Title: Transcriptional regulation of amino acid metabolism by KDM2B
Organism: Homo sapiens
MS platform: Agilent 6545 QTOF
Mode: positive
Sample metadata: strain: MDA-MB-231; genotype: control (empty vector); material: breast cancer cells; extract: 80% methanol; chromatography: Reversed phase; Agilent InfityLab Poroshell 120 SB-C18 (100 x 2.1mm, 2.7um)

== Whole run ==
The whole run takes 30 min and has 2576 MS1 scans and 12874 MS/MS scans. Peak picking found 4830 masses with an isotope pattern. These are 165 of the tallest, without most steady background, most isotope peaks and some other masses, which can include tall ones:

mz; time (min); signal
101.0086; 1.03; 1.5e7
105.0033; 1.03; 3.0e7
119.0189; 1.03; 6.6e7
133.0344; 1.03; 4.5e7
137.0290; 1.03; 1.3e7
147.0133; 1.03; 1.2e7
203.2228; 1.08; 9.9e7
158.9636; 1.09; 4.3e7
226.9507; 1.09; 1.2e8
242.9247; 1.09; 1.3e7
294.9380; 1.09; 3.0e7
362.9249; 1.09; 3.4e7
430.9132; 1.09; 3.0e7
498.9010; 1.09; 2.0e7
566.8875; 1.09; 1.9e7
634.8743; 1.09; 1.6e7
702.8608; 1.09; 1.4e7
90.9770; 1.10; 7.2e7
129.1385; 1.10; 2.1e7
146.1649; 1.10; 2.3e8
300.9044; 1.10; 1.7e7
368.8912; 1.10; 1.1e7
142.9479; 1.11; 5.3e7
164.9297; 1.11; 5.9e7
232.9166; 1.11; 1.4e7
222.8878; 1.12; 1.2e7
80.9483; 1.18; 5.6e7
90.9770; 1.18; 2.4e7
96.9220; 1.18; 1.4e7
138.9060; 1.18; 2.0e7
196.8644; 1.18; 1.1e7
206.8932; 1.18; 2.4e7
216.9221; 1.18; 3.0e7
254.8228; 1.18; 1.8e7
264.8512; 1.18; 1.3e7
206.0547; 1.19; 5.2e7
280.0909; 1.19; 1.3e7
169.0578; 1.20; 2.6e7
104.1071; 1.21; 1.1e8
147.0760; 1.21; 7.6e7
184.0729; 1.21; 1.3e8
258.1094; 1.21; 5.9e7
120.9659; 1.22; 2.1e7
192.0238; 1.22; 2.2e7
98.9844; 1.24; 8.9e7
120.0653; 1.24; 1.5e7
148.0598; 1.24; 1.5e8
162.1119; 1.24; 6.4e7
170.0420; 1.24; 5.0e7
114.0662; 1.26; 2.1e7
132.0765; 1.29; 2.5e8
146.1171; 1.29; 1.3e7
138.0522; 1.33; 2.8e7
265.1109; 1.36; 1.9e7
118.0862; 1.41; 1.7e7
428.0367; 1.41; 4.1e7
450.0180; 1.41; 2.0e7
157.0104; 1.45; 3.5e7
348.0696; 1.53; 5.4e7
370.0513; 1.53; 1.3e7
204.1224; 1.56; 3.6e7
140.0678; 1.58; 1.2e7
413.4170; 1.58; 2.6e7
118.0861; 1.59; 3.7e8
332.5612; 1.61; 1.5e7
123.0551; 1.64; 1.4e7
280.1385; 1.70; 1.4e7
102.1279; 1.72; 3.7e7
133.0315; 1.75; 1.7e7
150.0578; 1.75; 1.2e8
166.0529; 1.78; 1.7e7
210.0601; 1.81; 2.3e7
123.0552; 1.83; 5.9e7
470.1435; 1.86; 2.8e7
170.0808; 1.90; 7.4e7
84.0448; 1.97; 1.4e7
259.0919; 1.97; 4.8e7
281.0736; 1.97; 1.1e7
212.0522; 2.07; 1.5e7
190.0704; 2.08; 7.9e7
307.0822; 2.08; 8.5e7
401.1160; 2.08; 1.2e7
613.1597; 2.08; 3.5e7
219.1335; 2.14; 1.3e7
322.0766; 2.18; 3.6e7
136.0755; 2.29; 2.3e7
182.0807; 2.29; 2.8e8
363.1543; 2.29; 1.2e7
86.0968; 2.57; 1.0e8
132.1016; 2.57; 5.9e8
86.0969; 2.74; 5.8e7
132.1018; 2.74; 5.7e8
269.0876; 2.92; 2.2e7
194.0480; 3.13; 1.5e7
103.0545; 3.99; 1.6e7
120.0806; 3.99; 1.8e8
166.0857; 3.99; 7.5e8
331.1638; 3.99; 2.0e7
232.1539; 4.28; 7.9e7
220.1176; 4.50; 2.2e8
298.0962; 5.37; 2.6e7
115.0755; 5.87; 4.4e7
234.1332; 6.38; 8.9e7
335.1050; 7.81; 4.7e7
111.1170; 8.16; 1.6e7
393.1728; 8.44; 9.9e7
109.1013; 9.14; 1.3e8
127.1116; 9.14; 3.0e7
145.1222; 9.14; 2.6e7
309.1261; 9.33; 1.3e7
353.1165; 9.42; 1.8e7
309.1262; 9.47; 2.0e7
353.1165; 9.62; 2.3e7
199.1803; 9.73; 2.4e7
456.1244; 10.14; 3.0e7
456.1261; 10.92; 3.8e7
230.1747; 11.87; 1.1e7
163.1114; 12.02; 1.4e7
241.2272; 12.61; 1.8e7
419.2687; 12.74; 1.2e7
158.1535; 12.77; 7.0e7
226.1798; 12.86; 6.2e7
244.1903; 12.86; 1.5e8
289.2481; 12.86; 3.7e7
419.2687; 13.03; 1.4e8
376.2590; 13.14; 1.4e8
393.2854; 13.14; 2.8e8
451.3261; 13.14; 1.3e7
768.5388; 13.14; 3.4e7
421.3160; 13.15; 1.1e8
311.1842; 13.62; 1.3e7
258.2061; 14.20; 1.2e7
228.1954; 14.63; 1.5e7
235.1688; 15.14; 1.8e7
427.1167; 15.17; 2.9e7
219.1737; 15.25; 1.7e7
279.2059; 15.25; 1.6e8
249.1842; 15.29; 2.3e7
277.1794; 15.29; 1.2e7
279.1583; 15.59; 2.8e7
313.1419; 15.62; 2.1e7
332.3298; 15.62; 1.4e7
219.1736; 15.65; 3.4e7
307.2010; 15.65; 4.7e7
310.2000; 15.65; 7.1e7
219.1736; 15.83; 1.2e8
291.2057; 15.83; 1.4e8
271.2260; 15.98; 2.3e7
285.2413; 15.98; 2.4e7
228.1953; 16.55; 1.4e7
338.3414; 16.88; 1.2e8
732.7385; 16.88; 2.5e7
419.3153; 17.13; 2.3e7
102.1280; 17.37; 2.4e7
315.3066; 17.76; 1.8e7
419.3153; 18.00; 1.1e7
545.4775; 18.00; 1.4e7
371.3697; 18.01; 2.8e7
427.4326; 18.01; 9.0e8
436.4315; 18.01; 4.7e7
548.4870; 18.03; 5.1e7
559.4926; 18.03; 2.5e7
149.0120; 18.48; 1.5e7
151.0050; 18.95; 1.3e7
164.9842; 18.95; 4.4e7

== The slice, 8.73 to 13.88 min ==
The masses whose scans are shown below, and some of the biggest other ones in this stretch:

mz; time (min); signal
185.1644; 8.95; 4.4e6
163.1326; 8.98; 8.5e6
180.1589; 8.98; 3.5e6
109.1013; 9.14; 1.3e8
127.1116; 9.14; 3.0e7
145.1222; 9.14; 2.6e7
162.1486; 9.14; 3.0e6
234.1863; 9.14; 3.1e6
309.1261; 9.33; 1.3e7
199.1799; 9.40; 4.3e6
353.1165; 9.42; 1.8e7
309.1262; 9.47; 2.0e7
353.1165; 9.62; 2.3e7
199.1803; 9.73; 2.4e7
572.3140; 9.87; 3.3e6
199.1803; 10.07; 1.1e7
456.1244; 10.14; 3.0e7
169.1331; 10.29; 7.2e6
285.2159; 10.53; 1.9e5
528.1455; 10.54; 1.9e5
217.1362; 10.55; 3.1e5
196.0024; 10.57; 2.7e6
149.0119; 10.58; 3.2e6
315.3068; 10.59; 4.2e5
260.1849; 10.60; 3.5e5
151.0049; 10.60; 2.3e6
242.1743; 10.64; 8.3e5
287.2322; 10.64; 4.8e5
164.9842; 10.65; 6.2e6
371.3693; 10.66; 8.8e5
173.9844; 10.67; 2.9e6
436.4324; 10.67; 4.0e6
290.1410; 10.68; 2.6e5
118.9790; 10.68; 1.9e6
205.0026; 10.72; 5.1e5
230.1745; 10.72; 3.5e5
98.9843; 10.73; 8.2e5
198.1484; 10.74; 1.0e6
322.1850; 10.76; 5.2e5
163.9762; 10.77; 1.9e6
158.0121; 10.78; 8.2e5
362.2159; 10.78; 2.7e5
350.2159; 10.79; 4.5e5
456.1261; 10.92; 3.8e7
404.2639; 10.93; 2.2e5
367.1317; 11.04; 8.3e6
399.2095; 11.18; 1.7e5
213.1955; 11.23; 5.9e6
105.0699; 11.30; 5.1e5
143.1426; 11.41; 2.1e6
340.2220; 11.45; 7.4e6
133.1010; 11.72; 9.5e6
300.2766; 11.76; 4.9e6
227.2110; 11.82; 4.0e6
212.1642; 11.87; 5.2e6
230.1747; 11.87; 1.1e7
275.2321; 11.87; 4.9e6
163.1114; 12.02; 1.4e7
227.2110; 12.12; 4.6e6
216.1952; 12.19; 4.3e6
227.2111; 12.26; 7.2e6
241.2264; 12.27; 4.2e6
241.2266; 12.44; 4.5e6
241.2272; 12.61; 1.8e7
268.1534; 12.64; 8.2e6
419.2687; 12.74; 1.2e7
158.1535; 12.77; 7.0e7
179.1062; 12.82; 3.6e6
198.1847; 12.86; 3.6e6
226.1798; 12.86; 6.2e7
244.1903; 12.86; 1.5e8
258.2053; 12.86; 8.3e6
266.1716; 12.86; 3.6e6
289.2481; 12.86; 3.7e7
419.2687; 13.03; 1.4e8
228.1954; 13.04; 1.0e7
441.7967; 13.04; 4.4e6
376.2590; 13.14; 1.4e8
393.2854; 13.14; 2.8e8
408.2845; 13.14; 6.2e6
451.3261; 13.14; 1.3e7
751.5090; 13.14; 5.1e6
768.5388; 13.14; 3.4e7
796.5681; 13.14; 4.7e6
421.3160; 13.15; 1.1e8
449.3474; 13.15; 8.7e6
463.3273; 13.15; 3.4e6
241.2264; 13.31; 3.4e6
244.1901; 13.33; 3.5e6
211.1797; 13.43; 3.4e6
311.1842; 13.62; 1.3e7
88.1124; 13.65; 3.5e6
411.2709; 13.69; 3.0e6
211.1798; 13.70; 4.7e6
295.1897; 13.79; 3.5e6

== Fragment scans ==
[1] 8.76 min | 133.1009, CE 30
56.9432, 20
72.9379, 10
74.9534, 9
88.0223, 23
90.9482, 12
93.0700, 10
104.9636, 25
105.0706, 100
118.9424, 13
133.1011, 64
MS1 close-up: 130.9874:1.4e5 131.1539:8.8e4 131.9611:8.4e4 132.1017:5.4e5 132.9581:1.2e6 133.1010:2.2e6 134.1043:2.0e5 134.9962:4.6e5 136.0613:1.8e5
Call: The ion is C10H13+. Confidence 0.99.
Peak assignments:
93.0700 C7H9+ (C3H4 lost)
105.0706 C8H9+ (C2H4 lost)
133.1011 C10H13+ (precursor)

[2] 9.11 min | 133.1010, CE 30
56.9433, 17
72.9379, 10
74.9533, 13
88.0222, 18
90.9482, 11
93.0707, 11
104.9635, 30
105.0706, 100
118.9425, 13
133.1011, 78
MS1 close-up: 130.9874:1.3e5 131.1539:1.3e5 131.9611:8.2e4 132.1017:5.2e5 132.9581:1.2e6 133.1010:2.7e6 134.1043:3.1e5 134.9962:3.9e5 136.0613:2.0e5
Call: The ion is C10H13+. Confidence 0.99.
Peak assignments:
93.0707 C7H9+ (C3H4 lost)
105.0706 C8H9+ (C2H4 lost)
133.1011 C10H13+ (precursor)

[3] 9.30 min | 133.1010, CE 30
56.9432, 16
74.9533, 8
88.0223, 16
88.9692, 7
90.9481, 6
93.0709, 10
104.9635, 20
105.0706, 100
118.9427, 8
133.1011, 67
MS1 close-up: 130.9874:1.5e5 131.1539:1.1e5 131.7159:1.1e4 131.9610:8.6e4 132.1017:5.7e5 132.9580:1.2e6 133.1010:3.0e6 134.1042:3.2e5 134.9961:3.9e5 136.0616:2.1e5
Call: The ion is C10H13+. Confidence 0.99.
Peak assignments:
93.0709 C7H9+ (C3H4 lost)
105.0706 C8H9+ (C2H4 lost)
133.1011 C10H13+ (precursor)

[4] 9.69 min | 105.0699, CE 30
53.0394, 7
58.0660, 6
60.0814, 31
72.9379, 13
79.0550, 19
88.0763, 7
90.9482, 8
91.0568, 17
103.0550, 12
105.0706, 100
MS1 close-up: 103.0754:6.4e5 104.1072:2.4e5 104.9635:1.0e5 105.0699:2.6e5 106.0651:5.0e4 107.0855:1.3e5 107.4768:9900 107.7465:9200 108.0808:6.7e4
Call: Tentative composition C8H9+.

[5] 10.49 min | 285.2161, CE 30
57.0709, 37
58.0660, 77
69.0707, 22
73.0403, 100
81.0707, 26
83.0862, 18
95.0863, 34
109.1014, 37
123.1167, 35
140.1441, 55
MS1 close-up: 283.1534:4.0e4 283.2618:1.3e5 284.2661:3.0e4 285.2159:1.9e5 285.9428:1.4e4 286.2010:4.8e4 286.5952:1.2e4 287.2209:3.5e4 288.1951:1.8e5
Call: By mass alone: 140.1441 C9H18N+, 109.1014 C8H13+, 95.0863 C7H11+, 83.0862 C6H11+, 73.0403 C2H5N2O+.

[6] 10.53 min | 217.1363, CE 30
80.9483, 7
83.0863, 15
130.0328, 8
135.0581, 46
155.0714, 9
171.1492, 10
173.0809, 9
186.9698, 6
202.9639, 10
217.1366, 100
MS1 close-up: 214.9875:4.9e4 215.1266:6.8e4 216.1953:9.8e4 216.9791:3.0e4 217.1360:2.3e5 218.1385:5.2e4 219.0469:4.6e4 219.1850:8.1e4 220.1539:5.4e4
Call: By mass alone: 83.0863 C6H11+.

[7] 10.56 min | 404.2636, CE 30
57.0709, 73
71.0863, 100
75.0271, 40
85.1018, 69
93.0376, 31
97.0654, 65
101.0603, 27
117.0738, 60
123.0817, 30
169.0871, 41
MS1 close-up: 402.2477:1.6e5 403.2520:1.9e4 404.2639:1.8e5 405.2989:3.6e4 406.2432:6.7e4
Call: Tentative composition C20H38NO7+. A better scan would help confirm this. Confidence 0.69.
Peak assignments:
57.0709 C4H9+
71.0863 C5H11+
85.1018 C6H13+
97.0654 C6H9O+
101.0603 C5H9O2+
123.0817 C8H11O+
169.0871 C9H13O3+

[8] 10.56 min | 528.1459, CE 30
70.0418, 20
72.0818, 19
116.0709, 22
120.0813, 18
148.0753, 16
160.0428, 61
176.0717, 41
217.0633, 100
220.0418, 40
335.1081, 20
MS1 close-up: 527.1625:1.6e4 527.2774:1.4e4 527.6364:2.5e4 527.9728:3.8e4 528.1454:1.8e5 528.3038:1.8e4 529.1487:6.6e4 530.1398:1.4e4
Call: By mass alone: 120.0813 C8H10N+, 116.0709 C5H10NO2+.

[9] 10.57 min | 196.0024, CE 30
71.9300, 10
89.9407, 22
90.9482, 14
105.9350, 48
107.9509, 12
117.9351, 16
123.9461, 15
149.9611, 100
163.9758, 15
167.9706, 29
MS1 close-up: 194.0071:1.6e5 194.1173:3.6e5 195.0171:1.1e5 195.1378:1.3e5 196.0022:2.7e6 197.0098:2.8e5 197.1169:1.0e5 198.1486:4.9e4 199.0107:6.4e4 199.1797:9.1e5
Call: Reads as inorganic or metal-containing ion. Confidence 0.80.

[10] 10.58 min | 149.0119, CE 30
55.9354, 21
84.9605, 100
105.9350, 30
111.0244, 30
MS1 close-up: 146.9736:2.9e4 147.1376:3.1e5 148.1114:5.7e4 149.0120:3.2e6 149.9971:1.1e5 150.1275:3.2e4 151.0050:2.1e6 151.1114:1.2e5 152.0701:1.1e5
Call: Reads as inorganic or metal-containing ion. Confidence 0.80.

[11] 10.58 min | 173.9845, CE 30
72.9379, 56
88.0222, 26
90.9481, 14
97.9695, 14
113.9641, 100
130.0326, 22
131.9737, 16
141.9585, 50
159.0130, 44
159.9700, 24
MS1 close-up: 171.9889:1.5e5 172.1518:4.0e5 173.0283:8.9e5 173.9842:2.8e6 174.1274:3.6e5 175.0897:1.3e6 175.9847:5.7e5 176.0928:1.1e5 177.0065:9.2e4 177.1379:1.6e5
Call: Reads as inorganic or metal-containing ion. Confidence 0.80.

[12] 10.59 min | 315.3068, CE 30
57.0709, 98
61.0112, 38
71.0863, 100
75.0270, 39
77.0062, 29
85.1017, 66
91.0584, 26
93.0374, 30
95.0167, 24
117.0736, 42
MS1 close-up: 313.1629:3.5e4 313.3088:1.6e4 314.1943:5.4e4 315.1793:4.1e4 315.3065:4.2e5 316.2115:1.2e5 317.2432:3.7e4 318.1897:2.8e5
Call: By mass alone: 85.1017 C6H13+, 71.0863 C5H11+.

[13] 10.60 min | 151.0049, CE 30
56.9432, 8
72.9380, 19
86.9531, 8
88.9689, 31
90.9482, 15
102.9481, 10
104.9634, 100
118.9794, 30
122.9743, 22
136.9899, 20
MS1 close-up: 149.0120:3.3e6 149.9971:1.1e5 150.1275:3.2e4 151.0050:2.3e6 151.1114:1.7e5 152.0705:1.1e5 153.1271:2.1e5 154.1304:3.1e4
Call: Reads as inorganic or metal-containing ion. Confidence 0.80.

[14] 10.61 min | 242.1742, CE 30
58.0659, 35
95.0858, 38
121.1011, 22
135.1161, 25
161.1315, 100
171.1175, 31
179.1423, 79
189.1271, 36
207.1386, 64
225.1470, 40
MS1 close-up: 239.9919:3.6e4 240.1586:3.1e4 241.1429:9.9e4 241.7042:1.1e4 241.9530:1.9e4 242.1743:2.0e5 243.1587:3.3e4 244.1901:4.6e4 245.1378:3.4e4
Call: The ion is C13H24NO3+. Confidence 0.99.
Peak assignments:
58.0659 C3H8N+ (C10H16O3 lost)
95.0858 C7H11+ (C6H13NO3 lost)
121.1011 C9H13+ (C4H11NO3 lost)
171.1175 C13H15+
189.1271 C13H17O+ (2 H2O + NH3 lost)
207.1386 C13H19O2+ (H2O + NH3 lost)

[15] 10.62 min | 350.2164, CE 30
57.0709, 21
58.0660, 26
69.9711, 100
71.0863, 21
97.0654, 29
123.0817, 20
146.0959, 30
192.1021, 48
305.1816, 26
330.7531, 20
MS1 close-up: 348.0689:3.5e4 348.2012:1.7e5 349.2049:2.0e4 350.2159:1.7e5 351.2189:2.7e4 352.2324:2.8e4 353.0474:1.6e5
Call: Tentative composition C16H32NO7+. A better scan would help confirm this. Confidence 0.72.
Peak assignments:
57.0709 C4H9+
58.0660 C3H8N+
71.0863 C5H11+
97.0654 C6H9O+
123.0817 C8H11O+
192.1021 C11H14NO2+

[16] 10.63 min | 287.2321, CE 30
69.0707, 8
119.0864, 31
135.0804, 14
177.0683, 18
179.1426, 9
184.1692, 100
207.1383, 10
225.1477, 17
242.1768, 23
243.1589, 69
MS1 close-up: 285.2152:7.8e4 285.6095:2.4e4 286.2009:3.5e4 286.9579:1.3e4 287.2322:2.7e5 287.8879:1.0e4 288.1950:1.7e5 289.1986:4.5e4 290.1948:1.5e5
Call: Losses from the precursor: C2H7N to 242.1768.

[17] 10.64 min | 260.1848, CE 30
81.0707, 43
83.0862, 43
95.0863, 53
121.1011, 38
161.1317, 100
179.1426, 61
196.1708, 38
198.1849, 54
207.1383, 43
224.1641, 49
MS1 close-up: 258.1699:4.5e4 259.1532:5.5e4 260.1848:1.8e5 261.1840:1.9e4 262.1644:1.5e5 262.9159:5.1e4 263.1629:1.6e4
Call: Tentative composition C13H26NO4+. Confidence 0.89.
Peak assignments:
81.0707 C6H9+ (C7H17NO4 lost)
83.0862 C6H11+ (C7H15NO4 lost)
95.0863 C7H11+ (C6H15NO4 lost)
121.1011 C9H13+
196.1708 C12H22NO+ (CH2O2 + H2O lost)
207.1383 C13H19O2+ (2 H2O + NH3 lost)

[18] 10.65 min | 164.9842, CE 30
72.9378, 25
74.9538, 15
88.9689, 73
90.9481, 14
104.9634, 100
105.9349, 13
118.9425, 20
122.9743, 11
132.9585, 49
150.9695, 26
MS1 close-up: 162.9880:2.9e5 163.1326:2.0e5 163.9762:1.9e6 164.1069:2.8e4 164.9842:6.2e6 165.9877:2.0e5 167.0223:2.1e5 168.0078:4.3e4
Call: Reads as inorganic or metal-containing ion. Confidence 0.80.

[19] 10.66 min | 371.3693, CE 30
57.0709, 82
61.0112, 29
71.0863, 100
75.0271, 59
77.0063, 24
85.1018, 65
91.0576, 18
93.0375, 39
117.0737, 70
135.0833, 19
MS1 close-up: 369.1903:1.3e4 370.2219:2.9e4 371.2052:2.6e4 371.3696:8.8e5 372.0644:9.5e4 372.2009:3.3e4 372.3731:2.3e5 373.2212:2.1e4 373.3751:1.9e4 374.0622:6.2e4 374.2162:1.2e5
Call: By mass alone: 85.1018 C6H13+, 71.0863 C5H11+.

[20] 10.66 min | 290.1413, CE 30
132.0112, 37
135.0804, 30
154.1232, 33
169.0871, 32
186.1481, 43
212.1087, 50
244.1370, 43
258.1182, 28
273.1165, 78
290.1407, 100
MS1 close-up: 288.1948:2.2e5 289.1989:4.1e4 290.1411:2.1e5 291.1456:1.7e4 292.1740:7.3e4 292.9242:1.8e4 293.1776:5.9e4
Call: Losses from the precursor: NH3 to 273.1165, CH2O2 to 244.1370. By mass alone: 154.1232 C9H16NO+.

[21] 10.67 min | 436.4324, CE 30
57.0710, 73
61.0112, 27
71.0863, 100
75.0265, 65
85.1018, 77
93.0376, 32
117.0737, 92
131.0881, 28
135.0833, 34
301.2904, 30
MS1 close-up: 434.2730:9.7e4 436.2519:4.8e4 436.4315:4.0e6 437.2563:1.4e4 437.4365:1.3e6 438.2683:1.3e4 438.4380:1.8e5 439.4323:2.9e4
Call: By mass alone: 85.1018 C6H13+.

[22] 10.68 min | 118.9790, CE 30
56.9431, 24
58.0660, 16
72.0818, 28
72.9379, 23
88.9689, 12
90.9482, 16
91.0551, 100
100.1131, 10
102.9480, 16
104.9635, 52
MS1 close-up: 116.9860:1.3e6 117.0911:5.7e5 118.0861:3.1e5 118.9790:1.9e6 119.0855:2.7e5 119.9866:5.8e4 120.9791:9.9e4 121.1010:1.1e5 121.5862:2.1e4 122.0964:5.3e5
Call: Reads as inorganic or metal-containing ion. A better scan would help confirm this. Confidence 0.78.

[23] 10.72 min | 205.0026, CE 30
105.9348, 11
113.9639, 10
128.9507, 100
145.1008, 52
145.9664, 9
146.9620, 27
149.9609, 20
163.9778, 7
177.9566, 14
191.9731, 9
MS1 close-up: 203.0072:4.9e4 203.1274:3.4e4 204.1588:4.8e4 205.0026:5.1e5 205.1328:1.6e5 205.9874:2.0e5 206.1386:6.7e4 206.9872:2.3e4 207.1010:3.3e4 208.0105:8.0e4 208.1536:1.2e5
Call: Reads as inorganic or metal-containing ion. Confidence 0.80.

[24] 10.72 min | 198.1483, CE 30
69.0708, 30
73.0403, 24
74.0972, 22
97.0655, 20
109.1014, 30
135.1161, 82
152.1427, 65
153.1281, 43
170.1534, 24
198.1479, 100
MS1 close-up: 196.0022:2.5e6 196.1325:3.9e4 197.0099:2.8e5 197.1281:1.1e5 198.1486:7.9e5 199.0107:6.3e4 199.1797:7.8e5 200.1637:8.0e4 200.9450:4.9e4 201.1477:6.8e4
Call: Losses from the precursor: CO to 170.1534, CH3NO to 153.1281. By mass alone: 153.1281 C10H17O+, 109.1014 C8H13+, 97.0655 C6H9O+.

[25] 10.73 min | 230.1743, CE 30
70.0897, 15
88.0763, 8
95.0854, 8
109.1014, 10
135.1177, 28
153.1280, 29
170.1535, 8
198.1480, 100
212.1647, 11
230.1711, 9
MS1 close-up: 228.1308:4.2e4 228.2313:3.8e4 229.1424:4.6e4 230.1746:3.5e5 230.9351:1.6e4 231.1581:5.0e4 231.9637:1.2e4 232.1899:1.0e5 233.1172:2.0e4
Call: Ion C12H24NO3+, likely [M+H]+ of C12H23NO3; structure open.

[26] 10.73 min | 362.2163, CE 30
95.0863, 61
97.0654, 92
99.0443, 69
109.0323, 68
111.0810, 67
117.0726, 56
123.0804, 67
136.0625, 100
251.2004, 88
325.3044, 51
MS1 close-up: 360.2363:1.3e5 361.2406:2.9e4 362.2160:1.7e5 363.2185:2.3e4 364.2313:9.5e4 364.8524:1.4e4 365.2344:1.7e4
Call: Tentative composition C17H32NO7+. A better scan would help confirm this.

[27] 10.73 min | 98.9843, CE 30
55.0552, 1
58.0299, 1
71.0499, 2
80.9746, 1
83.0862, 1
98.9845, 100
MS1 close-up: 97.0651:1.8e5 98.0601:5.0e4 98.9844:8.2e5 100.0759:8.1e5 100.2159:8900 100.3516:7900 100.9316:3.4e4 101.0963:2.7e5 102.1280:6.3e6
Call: The ion is C2H4KO2+. May be an in-source fragment.

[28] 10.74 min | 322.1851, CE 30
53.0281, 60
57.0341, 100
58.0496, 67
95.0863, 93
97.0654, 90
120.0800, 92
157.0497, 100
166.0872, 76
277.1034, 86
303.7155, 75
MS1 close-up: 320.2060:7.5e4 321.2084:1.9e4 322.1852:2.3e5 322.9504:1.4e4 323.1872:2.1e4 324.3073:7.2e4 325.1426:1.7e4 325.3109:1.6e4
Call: Tentative composition C14H28NO7+. A better scan would help confirm this. Confidence 0.72.
Peak assignments:
57.0341 C3H5O+
95.0863 C7H11+
97.0654 C6H9O+
157.0497 C7H9O4+
166.0872 C9H12NO2+

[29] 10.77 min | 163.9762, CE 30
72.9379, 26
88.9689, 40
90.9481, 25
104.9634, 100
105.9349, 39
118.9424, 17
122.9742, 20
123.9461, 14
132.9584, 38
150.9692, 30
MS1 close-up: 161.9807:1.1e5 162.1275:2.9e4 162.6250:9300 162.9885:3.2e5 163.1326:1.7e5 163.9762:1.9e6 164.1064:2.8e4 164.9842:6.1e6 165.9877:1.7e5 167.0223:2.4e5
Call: Reads as inorganic or metal-containing ion. Confidence 0.80.

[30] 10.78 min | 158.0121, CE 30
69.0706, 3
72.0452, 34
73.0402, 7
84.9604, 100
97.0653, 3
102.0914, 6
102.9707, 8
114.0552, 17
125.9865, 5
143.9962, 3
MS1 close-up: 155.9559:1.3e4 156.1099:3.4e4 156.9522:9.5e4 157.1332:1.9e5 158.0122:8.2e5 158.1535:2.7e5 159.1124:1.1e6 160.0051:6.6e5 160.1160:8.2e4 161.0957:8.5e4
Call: Unknown.

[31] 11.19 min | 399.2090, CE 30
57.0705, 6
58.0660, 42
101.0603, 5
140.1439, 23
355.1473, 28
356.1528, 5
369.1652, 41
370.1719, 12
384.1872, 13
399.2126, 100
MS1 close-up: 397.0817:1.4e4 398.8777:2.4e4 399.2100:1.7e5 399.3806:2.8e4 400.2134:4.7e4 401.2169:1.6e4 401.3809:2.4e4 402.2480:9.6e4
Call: By mass alone: 140.1439 C9H18N+, 101.0603 C5H9O2+, 57.0705 C4H9+.

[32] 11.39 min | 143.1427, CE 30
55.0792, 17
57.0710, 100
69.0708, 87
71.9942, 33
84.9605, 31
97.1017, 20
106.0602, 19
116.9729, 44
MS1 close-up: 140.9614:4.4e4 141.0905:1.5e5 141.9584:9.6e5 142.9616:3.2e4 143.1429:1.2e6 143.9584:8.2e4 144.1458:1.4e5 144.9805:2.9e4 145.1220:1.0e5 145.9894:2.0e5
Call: The ion is C9H19O+. Confidence 1.00.
Peak assignments:
57.0710 C4H9+ (C5H10O lost)
69.0708 C5H9+ (C4H10O lost)
97.1017 C7H13+ (C2H6O lost)
Ranked candidates for C9H18O [M+H]+:
nonanal, CCCCCCCCC=O, p=0.06
3,3,5-Trimethylcyclohexanol, CC1CC(O)CC(C)(C)C1, p=0.04
2,6-Dimethylhept-5-en-1-ol, CC(C)=CCCC(C)CO, p=0.03
not listed, p=0.87

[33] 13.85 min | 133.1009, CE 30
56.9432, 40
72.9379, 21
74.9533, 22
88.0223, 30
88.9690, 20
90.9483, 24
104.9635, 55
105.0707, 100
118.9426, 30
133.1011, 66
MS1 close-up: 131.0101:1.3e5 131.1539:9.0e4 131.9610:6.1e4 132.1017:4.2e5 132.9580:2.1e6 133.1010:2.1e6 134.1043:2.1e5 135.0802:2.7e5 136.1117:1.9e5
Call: The ion is C10H13+. Much of the strong signal is not assigned to this ion.

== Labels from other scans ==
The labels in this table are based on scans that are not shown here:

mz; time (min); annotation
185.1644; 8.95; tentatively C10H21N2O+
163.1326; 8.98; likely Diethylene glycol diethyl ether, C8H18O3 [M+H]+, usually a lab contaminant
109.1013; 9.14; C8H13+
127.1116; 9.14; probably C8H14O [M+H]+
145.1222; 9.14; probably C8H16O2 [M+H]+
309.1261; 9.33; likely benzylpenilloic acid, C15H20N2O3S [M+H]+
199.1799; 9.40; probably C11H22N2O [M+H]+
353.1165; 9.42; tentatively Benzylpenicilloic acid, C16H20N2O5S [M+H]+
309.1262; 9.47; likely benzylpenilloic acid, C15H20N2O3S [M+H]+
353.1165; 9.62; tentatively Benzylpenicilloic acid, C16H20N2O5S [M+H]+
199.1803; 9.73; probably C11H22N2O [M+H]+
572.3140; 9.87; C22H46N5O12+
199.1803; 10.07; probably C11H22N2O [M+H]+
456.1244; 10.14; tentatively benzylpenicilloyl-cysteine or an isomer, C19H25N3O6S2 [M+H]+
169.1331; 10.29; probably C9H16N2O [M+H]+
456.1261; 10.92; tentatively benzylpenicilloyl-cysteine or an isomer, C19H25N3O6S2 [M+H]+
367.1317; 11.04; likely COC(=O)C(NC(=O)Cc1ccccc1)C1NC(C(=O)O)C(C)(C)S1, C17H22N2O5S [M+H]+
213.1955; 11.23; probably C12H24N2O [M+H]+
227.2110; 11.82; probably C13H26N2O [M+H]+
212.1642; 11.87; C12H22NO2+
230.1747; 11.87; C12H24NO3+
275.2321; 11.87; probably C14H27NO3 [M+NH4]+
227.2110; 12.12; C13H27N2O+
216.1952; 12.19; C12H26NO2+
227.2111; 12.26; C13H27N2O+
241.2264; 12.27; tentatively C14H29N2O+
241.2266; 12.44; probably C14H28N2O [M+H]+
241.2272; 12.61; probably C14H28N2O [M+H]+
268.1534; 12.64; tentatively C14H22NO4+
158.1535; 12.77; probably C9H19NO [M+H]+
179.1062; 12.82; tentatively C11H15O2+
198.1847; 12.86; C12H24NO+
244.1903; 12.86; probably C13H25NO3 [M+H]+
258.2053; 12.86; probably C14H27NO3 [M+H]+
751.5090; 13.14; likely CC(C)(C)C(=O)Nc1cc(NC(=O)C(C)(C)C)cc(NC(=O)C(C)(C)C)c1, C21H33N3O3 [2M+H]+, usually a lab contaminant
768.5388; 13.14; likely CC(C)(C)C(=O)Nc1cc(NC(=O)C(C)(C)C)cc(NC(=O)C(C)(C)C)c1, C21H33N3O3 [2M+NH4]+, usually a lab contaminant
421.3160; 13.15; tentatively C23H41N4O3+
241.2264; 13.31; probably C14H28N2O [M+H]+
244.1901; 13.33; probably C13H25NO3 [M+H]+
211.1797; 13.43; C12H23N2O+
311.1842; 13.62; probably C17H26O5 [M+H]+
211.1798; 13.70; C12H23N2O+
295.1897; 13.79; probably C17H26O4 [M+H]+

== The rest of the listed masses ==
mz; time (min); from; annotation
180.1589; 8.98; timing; probably [M+NH4]+ of the molecule that gives 163.1326 (likely Diethylene glycol diethyl ether), usually a lab contaminant
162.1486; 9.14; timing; probably [M+NH4]+ of the molecule that gives 145.1222 (C8H16O2)
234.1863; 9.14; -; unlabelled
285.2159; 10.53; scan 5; unlabelled
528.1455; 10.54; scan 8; unlabelled
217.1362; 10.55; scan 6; unlabelled
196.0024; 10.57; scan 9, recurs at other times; probably an inorganic or metal-containing ion (perhaps background, or a peak's tail)
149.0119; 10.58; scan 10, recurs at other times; probably an inorganic or metal-containing ion (perhaps background, or a peak's tail)
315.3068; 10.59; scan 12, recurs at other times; unlabelled (perhaps background, or a peak's tail)
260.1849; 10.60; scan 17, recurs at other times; tentatively C13H26NO4+ (perhaps background, or a peak's tail)
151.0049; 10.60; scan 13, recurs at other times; probably an inorganic or metal-containing ion (perhaps background, or a peak's tail)
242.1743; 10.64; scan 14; C13H24NO3+
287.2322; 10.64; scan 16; unlabelled
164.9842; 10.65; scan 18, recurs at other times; probably an inorganic or metal-containing ion (perhaps background, or a peak's tail)
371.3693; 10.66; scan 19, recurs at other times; unlabelled (perhaps background, or a peak's tail)
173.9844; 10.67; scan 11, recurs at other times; probably an inorganic or metal-containing ion (perhaps background, or a peak's tail)
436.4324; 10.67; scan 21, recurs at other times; unlabelled (perhaps background, or a peak's tail)
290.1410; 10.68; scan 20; unlabelled
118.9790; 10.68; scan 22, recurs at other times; probably an inorganic or metal-containing ion (perhaps background, or a peak's tail)
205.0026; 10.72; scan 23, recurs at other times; probably an inorganic or metal-containing ion (perhaps background, or a peak's tail)
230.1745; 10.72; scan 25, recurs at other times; probably C12H23NO3 [M+H]+ (perhaps background, or a peak's tail)
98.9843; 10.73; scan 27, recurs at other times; probably C2H4KO2+ (perhaps background, or a peak's tail)
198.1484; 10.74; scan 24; unlabelled
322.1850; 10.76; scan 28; tentatively C14H28NO7+
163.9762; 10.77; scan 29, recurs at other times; probably an inorganic or metal-containing ion (perhaps background, or a peak's tail)
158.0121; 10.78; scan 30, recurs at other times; unlabelled (perhaps background, or a peak's tail)
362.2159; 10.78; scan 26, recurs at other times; tentatively C17H32NO7+ (perhaps background, or a peak's tail)
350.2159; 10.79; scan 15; tentatively C16H32NO7+
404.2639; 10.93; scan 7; tentatively C20H38NO7+
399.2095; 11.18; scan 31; unlabelled
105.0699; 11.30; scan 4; tentatively C8H9+
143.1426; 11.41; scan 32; C9H19O+
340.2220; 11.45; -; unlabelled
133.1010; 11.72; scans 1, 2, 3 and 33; C10H13+
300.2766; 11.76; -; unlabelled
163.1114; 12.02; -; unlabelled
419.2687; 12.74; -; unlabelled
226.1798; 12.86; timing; probably [M+H-H2O]+ of the molecule that gives 244.1903 (C13H25NO3)
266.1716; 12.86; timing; probably [M+Na]+ of the molecule that gives 244.1903 (C13H25NO3)
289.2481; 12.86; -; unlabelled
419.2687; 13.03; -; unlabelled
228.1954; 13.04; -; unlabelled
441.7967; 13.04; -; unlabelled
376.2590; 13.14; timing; probably [M+H]+ of the molecule that gives 768.5388 (C21H33N3O3), usually a lab contaminant
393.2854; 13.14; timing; probably [M+NH4]+ of the molecule that gives 768.5388 (C21H33N3O3), usually a lab contaminant
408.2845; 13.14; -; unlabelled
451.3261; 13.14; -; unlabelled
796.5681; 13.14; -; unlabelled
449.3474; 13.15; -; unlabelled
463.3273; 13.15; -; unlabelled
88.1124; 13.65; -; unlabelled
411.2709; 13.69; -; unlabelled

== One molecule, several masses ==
- At 8.98 min, 2 masses probably come from one molecule, likely Diethylene glycol diethyl ether (C8H18O3), usually a lab contaminant: 163.1326 [M+H]+ and 180.1589 [M+NH4]+.
- At 9.14 min, 2 masses probably come from one molecule, C8H16O2: 145.1222 [M+H]+ and 162.1486 [M+NH4]+.
- At 12.86 min, 3 masses probably come from one molecule, C13H25NO3: 244.1903 [M+H]+, 266.1716 [M+Na]+ and 226.1798 [M+H-H2O]+.
- At 13.14 min, 3 masses probably come from one molecule, likely CC(C)(C)C(=O)Nc1cc(NC(=O)C(C)(C)C)cc(NC(=O)C(C)(C)C)c1 (C21H33N3O3), usually a lab contaminant: 768.5388 [2M+NH4]+, 376.2590 [M+H]+ and 393.2854 [M+NH4]+.